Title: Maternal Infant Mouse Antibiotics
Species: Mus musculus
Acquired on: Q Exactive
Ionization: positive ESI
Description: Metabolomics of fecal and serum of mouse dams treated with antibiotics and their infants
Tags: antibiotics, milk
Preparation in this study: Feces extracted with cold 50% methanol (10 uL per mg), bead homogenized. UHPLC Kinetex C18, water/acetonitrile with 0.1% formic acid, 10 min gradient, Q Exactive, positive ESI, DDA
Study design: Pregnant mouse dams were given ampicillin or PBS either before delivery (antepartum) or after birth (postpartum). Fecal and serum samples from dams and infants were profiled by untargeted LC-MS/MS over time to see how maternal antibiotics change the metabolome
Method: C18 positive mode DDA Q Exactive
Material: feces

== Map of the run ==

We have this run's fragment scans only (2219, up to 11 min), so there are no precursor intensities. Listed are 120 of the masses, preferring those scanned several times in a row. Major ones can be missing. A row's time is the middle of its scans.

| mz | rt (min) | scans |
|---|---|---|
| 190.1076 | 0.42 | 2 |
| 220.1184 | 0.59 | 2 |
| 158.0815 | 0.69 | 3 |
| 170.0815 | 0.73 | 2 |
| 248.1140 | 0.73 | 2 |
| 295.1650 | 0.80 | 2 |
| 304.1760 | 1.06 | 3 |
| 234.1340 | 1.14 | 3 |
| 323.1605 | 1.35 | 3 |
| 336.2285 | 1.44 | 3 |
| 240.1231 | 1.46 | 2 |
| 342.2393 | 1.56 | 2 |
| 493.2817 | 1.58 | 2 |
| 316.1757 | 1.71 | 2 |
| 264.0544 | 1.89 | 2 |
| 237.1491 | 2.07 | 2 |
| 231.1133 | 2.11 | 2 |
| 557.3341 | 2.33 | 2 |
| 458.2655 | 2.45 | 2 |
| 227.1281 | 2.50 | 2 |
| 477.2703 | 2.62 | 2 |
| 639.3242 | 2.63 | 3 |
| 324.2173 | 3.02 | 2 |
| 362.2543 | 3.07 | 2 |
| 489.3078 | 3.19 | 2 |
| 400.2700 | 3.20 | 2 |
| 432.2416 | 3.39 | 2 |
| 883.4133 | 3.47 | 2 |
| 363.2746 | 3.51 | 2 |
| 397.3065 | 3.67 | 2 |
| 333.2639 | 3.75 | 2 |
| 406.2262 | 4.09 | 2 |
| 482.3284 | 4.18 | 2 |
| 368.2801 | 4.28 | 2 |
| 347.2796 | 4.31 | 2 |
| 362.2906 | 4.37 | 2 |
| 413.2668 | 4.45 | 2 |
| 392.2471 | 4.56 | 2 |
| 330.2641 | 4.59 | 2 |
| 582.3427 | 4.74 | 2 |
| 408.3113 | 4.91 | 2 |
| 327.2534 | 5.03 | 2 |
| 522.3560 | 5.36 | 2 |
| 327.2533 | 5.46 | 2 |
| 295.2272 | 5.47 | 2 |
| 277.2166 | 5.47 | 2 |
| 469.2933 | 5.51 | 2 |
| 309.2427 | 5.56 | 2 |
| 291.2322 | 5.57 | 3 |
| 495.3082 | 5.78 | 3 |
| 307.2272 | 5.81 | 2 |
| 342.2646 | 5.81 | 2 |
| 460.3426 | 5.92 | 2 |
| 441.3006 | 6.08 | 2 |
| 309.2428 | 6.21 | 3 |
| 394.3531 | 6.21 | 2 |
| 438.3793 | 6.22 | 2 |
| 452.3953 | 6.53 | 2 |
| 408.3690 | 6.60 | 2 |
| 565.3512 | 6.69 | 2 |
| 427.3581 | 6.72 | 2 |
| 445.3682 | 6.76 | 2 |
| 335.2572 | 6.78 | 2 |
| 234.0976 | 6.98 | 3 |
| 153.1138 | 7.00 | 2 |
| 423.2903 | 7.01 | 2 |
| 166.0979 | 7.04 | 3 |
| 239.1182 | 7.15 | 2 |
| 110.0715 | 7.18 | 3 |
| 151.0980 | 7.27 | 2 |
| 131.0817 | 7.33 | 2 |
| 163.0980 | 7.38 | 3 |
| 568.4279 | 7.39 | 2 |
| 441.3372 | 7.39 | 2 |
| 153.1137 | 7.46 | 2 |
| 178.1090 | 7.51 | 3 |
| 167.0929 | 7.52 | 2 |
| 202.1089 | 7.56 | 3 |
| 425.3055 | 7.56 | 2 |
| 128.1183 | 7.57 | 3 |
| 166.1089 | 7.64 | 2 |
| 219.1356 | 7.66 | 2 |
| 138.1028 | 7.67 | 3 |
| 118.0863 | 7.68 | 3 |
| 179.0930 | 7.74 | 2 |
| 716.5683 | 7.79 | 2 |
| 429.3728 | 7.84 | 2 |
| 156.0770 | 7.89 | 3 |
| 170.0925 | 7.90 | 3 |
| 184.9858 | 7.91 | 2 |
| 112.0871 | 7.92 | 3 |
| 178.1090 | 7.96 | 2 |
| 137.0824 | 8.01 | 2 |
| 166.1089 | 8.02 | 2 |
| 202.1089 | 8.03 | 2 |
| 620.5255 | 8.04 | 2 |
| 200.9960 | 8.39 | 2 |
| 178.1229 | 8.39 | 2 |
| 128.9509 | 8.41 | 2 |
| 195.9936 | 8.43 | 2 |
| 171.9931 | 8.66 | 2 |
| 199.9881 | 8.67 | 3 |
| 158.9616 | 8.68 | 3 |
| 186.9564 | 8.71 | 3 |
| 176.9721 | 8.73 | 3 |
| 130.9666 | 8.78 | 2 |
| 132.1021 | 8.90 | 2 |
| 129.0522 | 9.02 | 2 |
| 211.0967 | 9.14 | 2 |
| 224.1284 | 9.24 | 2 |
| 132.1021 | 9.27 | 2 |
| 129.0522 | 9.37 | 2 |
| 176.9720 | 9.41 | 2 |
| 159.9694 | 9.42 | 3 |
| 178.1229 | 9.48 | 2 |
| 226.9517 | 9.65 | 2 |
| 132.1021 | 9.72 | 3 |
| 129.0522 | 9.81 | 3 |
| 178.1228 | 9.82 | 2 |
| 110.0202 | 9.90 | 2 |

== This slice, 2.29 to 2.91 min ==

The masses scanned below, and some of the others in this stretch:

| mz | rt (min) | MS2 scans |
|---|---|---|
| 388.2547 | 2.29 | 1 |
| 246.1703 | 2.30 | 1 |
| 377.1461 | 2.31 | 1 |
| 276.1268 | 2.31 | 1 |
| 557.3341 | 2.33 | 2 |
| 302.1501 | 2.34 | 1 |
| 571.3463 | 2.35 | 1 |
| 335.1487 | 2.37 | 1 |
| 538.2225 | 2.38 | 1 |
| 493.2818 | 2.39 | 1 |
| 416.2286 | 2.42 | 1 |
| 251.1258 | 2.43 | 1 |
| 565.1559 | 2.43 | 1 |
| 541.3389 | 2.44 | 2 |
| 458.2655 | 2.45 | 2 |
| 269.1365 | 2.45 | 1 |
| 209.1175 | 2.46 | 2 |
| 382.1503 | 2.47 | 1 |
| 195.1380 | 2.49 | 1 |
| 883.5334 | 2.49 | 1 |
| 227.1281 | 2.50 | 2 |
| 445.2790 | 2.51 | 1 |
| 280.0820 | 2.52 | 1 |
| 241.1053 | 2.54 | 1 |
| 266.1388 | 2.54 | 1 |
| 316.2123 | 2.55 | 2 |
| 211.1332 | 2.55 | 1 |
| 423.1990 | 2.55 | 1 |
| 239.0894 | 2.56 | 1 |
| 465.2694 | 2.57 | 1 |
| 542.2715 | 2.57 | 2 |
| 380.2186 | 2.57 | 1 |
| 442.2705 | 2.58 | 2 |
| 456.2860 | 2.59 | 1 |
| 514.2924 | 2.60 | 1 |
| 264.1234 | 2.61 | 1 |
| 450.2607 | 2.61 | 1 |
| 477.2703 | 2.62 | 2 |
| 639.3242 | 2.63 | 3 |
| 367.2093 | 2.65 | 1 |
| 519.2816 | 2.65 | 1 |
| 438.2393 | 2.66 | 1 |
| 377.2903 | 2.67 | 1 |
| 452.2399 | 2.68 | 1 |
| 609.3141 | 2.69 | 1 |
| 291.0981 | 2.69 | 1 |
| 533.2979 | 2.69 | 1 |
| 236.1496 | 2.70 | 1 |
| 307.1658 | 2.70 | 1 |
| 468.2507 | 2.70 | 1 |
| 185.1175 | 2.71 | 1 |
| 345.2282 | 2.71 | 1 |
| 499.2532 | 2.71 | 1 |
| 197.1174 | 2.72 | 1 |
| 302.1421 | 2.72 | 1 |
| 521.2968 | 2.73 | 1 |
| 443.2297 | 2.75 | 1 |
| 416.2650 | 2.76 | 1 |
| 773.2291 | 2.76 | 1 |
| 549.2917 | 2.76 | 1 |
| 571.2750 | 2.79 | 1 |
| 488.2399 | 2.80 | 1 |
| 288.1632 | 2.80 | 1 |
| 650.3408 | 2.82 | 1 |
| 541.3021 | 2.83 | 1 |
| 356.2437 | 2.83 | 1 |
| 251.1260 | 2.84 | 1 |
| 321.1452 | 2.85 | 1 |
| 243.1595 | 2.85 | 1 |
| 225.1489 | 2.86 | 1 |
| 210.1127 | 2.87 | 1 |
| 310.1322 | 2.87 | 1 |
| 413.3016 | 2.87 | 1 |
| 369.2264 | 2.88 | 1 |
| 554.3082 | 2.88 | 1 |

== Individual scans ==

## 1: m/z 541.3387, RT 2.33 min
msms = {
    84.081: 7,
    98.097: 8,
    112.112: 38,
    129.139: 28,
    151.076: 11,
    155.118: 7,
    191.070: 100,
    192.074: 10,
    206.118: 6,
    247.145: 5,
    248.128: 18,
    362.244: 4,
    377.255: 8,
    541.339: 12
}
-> Ion C30H45N4O5+, likely [M+H]+ of C30H44N4O5; structure open. (p = 0.90)

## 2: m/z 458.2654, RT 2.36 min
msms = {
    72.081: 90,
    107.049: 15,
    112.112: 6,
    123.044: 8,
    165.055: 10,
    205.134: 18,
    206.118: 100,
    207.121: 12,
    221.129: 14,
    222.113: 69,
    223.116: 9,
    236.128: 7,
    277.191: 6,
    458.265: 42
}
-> Ion C25H36N3O5+, likely [M+H]+ of C25H35N3O5; structure open. (p = 0.99).
Candidates for C25H35N3O5 [M+H]+, with the chance of each: NCCCCN(CCCNC(=O)CCc1ccc(O)cc1)C(=O)CCc1ccc(O)c(O)c1 (in silico) 10% | NCCCCN(CCCNC(=O)CCc1ccc(O)c(O)c1)C(=O)CCc1ccc(O)cc1 (in silico) 6% | not listed 84%

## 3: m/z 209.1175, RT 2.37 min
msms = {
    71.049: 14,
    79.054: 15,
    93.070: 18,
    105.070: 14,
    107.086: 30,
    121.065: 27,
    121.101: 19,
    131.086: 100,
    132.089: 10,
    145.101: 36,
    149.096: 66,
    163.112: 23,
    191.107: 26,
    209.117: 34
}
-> Composition C12H17O3+; not identified further. (p = 1.00)

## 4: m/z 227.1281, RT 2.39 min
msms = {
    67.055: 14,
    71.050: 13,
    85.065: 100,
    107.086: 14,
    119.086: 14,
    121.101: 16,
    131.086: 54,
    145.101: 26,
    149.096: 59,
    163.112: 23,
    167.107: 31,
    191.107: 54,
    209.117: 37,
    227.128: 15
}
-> Tentative: 12-hydroxyjasmonic acid (C12H18O4, [M+H]+), O=C(O)CC1CCC(=O)C1CC=CCCO, or a close isomer. Belongs to Lipids and lipid-like molecules > Fatty Acyls.

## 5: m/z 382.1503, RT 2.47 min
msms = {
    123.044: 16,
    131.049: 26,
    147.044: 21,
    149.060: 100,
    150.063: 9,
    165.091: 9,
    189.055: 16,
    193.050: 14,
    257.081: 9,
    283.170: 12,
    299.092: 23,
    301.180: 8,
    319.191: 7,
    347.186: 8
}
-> Ion C18H24NO8+, likely [M+NH4]+ of C18H20O8; structure open. (p = 0.94)

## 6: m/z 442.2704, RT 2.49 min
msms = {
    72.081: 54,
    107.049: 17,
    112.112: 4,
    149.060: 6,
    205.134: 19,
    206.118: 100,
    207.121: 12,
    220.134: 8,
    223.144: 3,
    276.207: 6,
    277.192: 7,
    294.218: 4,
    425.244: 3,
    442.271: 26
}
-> Composition C25H36N3O4+; not identified further. (p = 0.99) Class: Phenols.

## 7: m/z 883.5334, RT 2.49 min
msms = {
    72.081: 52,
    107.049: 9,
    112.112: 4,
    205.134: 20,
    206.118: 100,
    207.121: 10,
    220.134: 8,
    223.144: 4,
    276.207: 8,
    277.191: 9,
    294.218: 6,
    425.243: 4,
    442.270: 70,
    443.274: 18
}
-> Composition C50H71N6O8+; not identified further. (p = 0.91)

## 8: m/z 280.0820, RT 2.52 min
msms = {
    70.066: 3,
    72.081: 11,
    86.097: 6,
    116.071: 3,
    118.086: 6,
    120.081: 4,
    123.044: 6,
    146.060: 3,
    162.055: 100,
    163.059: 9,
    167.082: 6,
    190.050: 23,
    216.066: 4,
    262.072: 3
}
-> Ion C13H14NO6+, likely [M+H]+ of C13H13NO6; structure open. (p = 0.97)

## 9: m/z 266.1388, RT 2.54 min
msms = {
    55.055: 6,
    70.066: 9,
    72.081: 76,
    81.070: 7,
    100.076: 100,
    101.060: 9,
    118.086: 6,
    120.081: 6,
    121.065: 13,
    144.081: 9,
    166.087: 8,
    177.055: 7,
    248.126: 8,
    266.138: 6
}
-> Composition C14H20NO4+; not identified further. (p = 0.99)

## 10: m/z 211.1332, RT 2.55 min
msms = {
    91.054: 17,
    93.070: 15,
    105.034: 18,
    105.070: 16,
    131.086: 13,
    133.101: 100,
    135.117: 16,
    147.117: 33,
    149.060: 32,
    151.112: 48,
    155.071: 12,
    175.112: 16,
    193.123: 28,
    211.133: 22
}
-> Level 3: C12H18O3 | [M+H]+ | Jasmonic acid or isomer | CCC=CCC1C(=O)CCC1CC(=O)O

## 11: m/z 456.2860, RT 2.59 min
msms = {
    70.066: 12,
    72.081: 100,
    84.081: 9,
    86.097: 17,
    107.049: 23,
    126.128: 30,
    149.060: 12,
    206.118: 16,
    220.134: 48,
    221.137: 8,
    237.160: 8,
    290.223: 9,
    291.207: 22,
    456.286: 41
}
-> Composition C26H38N3O4+; not identified further. (p = 0.97) Class: Phenols.

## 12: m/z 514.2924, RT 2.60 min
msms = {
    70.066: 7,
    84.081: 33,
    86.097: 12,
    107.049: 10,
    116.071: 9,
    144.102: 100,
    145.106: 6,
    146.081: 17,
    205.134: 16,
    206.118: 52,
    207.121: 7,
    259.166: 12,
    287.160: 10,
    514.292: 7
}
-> Fragments with one fitting formula: 146.081 C6H12NO3+, 144.102 C7H14NO2+, 107.049 C7H7O+, 86.097 C5H12N+, 84.081 C5H10N+. Commonly read as 84.081 (lysine or pipecolate immonium), though other structures fit.

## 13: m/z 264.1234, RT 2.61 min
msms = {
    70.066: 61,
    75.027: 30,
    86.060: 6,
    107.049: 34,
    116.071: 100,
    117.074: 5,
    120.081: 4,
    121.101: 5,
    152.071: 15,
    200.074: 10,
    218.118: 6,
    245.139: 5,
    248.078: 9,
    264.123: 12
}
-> Ion C14H18NO4+, likely [M+H]+ of C14H17NO4; structure open. (p = 0.96). Class: Carboxylic acids and derivatives.
Candidates for C14H17NO4 [M+H]+, with the chance of each: O=C(O)C1CCCN1C(=O)CCc1ccc(O)cc1 (in silico) 19% | not listed 81%

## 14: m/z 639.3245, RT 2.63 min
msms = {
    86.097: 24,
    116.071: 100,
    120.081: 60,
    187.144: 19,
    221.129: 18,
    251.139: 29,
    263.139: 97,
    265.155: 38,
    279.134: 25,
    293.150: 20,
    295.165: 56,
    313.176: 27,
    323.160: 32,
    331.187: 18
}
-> Ion C30H47N4O11+, likely [M+H]+ of C30H46N4O11; structure open. (p = 0.96). Class: Carboxylic acids and derivatives.
Candidates for C30H46N4O11 [M+H]+, with the chance of each: CC(C)CC(NC(=O)C(NCC(=O)C(O)C(O)C(O)CO)C(C)O)C(=O)NC(Cc1ccccc1)C(=O)N1CCCC1C(=O)O (in silico) 18% | not listed 82%

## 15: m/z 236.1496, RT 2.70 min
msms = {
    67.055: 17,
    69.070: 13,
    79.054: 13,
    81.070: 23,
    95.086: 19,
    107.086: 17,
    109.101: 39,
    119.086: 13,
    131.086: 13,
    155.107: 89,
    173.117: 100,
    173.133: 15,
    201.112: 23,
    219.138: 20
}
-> Ion C10H22NO5+, likely [M+NH4]+ of C10H18O5; structure open. (p = 0.94).
Candidates for C10H18O5 [M+NH4]+, with the chance of each: 2-Hydroxydecanedioic acid, O=C(O)CCCCCCCC(O)C(=O)O 32% | not listed 68%

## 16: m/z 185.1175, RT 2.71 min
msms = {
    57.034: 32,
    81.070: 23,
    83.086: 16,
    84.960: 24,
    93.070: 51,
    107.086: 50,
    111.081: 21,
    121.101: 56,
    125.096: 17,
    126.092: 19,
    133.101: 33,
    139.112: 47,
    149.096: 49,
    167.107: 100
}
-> Composition C10H17O3+; not identified further. (p = 0.99)

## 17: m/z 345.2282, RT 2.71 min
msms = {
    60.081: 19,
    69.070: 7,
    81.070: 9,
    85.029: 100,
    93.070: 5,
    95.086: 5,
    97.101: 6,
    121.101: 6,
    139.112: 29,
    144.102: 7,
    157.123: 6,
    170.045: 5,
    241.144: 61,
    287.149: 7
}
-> Ion formula probably C18H33O6+. (p = 0.70)

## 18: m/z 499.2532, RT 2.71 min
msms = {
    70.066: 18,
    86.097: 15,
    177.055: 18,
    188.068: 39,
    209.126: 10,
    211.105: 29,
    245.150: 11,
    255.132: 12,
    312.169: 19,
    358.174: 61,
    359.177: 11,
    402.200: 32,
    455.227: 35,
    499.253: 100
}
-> Ion C24H36N4NaO6+, likely [M+Na]+ of C24H36N4O6; structure open. (p = 0.99).
Candidates for C24H36N4O6 [M+Na]+, with the chance of each: CCC(C)C(NC(=O)C(N)C(C)O)C(=O)NC(Cc1ccccc1)C(=O)N1CCCC1C(=O)O (in silico) 9% | CC(C)CC(NC(=O)C(N)C(C)O)C(=O)NC(Cc1ccccc1)C(=O)N1CCCC1C(=O)O (in silico) 5% | not listed 86%

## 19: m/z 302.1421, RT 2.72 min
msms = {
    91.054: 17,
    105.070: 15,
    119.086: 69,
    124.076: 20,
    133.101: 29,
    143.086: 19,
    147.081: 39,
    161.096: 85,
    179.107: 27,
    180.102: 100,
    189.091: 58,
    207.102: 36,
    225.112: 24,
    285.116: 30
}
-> Composition C14H24NO4S+; not identified further. (p = 0.98)

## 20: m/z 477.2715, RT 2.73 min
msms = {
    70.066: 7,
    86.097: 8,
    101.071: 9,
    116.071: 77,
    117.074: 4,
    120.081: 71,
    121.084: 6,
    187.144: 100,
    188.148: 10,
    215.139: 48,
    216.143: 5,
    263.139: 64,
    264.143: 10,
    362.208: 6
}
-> Ion C24H37N4O6+, likely [M+H]+ of C24H36N4O6; structure open. (p = 0.99). Class: Polypeptides.
Candidates for C24H36N4O6 [M+H]+, with the chance of each: CCC(C)C(NC(=O)C(N)C(C)O)C(=O)NC(Cc1ccccc1)C(=O)N1CCCC1C(=O)O (in silico) 19% | CC(C)CC(NC(=O)C(N)C(C)O)C(=O)NC(Cc1ccccc1)C(=O)N1CCCC1C(=O)O (in silico) 3% | not listed 78%

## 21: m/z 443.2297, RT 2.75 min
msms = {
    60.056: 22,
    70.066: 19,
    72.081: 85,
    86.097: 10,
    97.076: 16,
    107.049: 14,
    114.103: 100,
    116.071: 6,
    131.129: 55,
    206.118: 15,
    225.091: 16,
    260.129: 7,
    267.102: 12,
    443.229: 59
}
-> Ion C23H31N4O5+, likely [M+H]+ of C23H30N4O5; structure open. (p = 0.98)

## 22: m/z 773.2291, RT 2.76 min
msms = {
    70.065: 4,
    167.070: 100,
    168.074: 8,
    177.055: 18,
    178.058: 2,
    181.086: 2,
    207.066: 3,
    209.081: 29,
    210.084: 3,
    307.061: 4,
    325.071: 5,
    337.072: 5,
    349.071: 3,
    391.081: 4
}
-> Composition C37H41O18+; not identified further. (p = 1.00)

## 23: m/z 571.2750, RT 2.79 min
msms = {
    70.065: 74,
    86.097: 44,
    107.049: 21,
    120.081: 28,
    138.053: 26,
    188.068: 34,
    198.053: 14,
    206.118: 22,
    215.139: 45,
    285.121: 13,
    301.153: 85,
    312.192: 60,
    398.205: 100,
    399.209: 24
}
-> Ion C27H40N4NaO8+, likely [M+Na]+ of C27H40N4O8; structure open. (p = 0.90) Class: Carboxylic acids and derivatives. Another ion of the same compound would help confirm this.

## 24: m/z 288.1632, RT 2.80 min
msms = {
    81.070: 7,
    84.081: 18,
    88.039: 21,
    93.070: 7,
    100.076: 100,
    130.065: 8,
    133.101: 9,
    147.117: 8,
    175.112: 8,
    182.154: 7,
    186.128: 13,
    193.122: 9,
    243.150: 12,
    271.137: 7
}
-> Formula only (level 4): ion C14H26NO3S+; adduct uncertain.

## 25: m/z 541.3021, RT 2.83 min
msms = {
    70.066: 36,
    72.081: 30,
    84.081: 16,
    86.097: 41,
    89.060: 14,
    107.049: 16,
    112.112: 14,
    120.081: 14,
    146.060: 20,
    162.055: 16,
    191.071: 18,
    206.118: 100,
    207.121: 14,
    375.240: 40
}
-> Ion formula probably C29H41N4O6+. Another ion of the same compound would help confirm this. (p = 0.59)

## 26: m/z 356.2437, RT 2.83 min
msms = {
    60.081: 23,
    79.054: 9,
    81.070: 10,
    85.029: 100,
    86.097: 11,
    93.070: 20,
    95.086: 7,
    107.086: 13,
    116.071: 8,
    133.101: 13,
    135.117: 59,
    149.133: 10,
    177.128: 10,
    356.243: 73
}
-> CAR 12:2;O, C19H33NO5, [M+H]+; acylcarnitine by its class-specific fragments.

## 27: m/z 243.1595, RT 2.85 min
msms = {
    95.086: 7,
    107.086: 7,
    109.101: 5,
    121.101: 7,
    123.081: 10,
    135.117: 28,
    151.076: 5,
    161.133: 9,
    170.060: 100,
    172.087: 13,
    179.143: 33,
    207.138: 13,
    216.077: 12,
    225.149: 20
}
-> Mass differences fit H2O to 225.149, 2 H2O to 207.138, CH2O2 + H2O to 179.143. Ion formula probably C13H23O4+.

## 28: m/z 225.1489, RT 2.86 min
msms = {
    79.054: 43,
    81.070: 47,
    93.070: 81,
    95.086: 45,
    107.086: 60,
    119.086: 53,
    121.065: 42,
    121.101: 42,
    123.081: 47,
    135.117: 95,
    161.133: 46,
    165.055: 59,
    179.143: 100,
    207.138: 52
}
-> Composition C13H21O3+; not identified further. (p = 0.99)

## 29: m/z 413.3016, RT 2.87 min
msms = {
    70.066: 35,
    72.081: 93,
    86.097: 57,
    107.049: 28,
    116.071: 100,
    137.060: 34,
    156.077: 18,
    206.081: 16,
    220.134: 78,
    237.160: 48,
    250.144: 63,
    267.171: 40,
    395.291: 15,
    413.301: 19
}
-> Ion formula probably C22H41N2O5+. (p = 0.53)

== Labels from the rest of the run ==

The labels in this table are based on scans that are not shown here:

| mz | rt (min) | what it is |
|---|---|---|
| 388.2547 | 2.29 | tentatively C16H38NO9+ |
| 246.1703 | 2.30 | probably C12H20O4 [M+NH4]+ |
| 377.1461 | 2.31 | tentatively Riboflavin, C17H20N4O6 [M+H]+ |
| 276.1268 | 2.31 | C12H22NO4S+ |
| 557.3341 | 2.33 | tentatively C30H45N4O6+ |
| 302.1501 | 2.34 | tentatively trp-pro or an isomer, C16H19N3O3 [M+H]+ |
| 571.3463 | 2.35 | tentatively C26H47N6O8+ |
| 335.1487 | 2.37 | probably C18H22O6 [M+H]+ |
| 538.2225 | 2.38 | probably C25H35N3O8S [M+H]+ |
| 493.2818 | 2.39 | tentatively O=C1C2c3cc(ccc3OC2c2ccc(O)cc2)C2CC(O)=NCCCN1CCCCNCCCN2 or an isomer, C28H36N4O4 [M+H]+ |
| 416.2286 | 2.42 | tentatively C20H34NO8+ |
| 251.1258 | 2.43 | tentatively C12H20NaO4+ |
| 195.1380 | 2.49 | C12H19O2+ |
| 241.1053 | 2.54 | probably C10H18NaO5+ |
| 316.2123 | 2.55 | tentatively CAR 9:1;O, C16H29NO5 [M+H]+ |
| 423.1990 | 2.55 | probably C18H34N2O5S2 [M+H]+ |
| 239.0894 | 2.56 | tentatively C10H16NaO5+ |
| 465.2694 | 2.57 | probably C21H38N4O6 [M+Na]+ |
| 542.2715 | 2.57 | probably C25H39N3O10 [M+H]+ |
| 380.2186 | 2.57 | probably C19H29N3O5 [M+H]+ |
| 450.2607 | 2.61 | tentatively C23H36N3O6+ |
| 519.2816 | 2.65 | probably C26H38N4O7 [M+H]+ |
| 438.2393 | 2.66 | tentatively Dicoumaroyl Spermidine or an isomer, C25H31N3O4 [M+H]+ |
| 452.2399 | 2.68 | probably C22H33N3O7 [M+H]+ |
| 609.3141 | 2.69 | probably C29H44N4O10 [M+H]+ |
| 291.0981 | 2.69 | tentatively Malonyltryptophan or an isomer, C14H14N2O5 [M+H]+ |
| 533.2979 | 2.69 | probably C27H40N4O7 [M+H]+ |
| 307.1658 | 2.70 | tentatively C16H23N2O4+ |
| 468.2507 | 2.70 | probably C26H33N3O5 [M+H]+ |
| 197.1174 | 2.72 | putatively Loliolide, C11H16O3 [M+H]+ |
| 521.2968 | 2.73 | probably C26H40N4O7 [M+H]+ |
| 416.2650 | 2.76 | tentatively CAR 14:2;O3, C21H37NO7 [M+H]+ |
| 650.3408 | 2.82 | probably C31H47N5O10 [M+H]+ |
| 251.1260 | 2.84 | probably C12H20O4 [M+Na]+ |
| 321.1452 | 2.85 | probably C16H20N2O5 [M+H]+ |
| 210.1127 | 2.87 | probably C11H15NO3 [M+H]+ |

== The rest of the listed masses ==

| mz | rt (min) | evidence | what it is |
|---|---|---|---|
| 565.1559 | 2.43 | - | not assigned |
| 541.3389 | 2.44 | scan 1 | probably C30H44N4O5 [M+H]+ |
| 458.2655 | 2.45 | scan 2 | probably C25H35N3O5 [M+H]+ |
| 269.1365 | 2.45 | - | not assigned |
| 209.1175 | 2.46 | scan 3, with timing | probably [M+H-H2O]+ of the molecule that gives 227.1281 (tentatively 12-hydroxyjasmonic acid or an isomer) |
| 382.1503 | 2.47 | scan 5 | probably C18H20O8 [M+NH4]+ |
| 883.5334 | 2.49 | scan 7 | C50H71N6O8+ |
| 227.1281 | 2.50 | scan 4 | tentatively 12-hydroxyjasmonic acid or an isomer, C12H18O4 [M+H]+ |
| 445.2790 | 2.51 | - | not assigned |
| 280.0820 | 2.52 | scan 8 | probably C13H13NO6 [M+H]+ |
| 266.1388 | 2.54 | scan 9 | C14H20NO4+ |
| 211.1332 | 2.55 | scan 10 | tentatively Jasmonic acid or an isomer, C12H18O3 [M+H]+ |
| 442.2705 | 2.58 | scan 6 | C25H36N3O4+ |
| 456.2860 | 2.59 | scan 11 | C26H38N3O4+ |
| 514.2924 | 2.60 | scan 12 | not assigned |
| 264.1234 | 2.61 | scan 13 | probably C14H17NO4 [M+H]+ |
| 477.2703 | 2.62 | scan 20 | probably C24H36N4O6 [M+H]+ |
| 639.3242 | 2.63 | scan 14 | probably C30H46N4O11 [M+H]+ |
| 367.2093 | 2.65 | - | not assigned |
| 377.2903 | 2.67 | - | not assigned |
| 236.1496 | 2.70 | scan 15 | probably C10H18O5 [M+NH4]+ |
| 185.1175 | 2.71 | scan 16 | C10H17O3+ |
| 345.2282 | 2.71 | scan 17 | tentatively C18H33O6+ |
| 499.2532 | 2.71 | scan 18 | probably C24H36N4O6 [M+Na]+ |
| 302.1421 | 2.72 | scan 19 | C14H24NO4S+ |
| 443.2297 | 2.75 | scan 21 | probably C23H30N4O5 [M+H]+ |
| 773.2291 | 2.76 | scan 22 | C37H41O18+ |
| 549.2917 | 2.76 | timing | probably [M+H]+ of the molecule that gives 571.2750 (C27H40N4O8) |
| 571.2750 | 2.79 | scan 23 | probably C27H40N4O8 [M+Na]+ |
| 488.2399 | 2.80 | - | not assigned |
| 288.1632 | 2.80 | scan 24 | C14H26NO3S+ |
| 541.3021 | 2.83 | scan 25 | tentatively C29H41N4O6+ |
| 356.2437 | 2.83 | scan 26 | CAR 12:2;O, C19H33NO5 [M+H]+ |
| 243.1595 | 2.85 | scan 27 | tentatively C13H23O4+ |
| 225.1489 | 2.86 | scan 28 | C13H21O3+ |
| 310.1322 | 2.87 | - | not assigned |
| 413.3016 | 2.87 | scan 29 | tentatively C22H41N2O5+ |
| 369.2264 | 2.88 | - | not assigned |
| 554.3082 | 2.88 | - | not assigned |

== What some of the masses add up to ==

- At 2.50 min, 2 masses probably come from one molecule, tentatively 12-hydroxyjasmonic acid or an isomer (C12H18O4): 227.1281 [M+H]+ and 209.1175 [M+H-H2O]+.
- At 2.79 min, 2 masses probably come from one molecule, C27H40N4O8: 571.2750 [M+Na]+ and 549.2917 [M+H]+.